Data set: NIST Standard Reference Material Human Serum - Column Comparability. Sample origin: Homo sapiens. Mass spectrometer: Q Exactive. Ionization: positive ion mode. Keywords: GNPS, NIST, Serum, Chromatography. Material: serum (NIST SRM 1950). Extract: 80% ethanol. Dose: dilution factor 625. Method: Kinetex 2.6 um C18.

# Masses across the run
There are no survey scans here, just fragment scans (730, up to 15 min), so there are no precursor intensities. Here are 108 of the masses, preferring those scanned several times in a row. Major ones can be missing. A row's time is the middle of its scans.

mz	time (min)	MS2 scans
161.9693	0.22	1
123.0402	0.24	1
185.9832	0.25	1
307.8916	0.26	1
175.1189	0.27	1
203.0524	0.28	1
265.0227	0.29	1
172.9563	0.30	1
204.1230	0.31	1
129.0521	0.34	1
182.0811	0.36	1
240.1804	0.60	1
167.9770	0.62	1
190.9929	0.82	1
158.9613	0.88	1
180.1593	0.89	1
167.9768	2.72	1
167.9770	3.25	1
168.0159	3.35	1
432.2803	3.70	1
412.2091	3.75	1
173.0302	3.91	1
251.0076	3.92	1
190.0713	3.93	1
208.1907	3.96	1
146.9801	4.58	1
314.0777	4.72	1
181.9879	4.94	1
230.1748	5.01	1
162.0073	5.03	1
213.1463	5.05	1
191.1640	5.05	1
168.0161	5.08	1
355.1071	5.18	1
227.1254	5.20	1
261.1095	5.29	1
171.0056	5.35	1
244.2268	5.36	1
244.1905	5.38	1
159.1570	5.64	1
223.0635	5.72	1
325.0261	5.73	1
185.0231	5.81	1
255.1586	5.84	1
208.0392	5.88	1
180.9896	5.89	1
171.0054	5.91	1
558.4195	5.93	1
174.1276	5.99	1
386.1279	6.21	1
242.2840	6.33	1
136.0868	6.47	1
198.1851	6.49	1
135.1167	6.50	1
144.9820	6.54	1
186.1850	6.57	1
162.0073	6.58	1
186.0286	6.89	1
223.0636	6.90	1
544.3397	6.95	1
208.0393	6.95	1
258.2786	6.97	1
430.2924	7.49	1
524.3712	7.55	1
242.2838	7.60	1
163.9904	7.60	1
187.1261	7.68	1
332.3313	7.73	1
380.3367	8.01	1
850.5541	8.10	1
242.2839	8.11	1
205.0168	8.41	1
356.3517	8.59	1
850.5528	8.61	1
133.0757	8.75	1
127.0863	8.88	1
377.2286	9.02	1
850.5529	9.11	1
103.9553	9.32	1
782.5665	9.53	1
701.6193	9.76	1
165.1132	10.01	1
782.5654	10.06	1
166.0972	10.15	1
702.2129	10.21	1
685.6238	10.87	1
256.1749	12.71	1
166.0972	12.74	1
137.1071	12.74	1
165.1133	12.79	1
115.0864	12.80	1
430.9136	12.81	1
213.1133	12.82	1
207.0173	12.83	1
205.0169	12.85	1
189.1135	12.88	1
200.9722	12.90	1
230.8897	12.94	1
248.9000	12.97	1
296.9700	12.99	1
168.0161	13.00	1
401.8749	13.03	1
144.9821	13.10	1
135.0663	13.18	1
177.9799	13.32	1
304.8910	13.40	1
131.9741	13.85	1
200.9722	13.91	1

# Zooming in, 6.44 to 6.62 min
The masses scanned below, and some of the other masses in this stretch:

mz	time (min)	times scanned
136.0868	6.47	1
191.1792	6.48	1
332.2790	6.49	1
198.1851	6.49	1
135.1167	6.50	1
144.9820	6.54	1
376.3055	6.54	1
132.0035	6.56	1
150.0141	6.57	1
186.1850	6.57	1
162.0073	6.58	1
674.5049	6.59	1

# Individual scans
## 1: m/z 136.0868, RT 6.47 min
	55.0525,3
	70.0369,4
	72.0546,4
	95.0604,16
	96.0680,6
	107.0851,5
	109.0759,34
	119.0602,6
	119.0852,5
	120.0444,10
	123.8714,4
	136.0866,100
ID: Composition C7H10N3+; not identified further. This scan alone may not settle the call. Confidence 0.98.
Annotated peaks:
95.0604 C5H7N2+
109.0759 C6H9N2+
119.0602 C7H7N2+
136.0866 C7H10N3+ precursor

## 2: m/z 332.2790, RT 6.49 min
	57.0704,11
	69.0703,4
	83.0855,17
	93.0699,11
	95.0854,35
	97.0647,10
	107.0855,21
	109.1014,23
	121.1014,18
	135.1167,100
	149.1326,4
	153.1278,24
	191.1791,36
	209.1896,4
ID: Ion C18H38NO4+, likely [M+NH4]+ of C18H34O4; structure open. Confidence 0.89.
Annotated peaks:
57.0704 C4H9+
69.0703 C5H9+
83.0855 C6H11+
93.0699 C7H9+
95.0854 C7H11+
97.0647 C6H9O+
107.0855 C8H11+
109.1014 C8H13+
121.1014 C9H13+
135.1167 C10H15+
149.1326 C11H17+
153.1278 C10H17O+
Ranked candidates for C18H34O4 [M+NH4]+:
CC(C)CC(C)(C#CC(C)(CC(C)C)OCCO)OCCO (0.29)
none of these (0.71)

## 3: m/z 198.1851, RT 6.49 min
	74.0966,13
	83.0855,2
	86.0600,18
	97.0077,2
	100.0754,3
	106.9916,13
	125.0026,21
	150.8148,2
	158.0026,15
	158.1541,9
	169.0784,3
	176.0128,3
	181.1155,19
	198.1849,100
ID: Tentative composition C12H24NO+. The call may need more than this one scan.

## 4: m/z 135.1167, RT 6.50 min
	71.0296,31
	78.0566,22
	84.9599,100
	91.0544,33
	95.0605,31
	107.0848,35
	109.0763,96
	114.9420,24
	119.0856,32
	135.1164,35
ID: Composition C10H15+; not identified further. May be an in-source fragment.

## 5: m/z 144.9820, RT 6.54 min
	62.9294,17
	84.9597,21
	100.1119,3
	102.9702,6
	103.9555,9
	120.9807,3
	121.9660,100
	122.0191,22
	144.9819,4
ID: Reads as inorganic or metal-containing ion. Confidence 0.80.

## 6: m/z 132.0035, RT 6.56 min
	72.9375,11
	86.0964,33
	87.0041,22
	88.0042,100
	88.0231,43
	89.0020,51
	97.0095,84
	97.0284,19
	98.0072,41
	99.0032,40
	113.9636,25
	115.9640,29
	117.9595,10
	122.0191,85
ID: No confident formula. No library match.

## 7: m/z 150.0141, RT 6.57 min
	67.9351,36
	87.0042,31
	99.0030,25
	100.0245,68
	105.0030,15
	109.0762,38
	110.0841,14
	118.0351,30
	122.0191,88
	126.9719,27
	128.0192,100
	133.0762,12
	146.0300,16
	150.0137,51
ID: Precursor loses CO to 122.0191. No confident formula. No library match.

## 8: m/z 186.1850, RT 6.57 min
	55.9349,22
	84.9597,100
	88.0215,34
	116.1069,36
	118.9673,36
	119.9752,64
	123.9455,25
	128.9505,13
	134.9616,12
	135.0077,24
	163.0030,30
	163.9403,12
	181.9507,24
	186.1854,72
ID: Ion C11H24NO+, likely [M+H]+ of C11H23NO; structure open. Some main peaks are unassigned, so the spectrum may be mixed.

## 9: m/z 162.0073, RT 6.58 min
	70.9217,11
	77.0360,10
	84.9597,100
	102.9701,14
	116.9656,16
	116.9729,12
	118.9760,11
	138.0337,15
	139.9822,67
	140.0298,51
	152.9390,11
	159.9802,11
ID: Reads as inorganic or metal-containing ion. Confidence 0.80.

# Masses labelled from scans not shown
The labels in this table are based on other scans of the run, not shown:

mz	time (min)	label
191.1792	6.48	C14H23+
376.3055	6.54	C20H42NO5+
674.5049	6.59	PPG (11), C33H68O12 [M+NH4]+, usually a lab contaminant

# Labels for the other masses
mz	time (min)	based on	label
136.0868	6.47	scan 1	probably C7H10N3+
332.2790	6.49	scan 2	probably C18H34O4 [M+NH4]+
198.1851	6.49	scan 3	tentatively C12H24NO+
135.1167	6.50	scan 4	probably C10H15+
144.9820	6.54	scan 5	probably an inorganic or metal-containing ion
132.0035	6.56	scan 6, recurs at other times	no label (perhaps background, or a peak's tail)
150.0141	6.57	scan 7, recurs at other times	no label (perhaps background, or a peak's tail)
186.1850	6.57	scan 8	probably C11H23NO [M+H]+ (the spectrum may be mixed)
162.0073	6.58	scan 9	probably an inorganic or metal-containing ion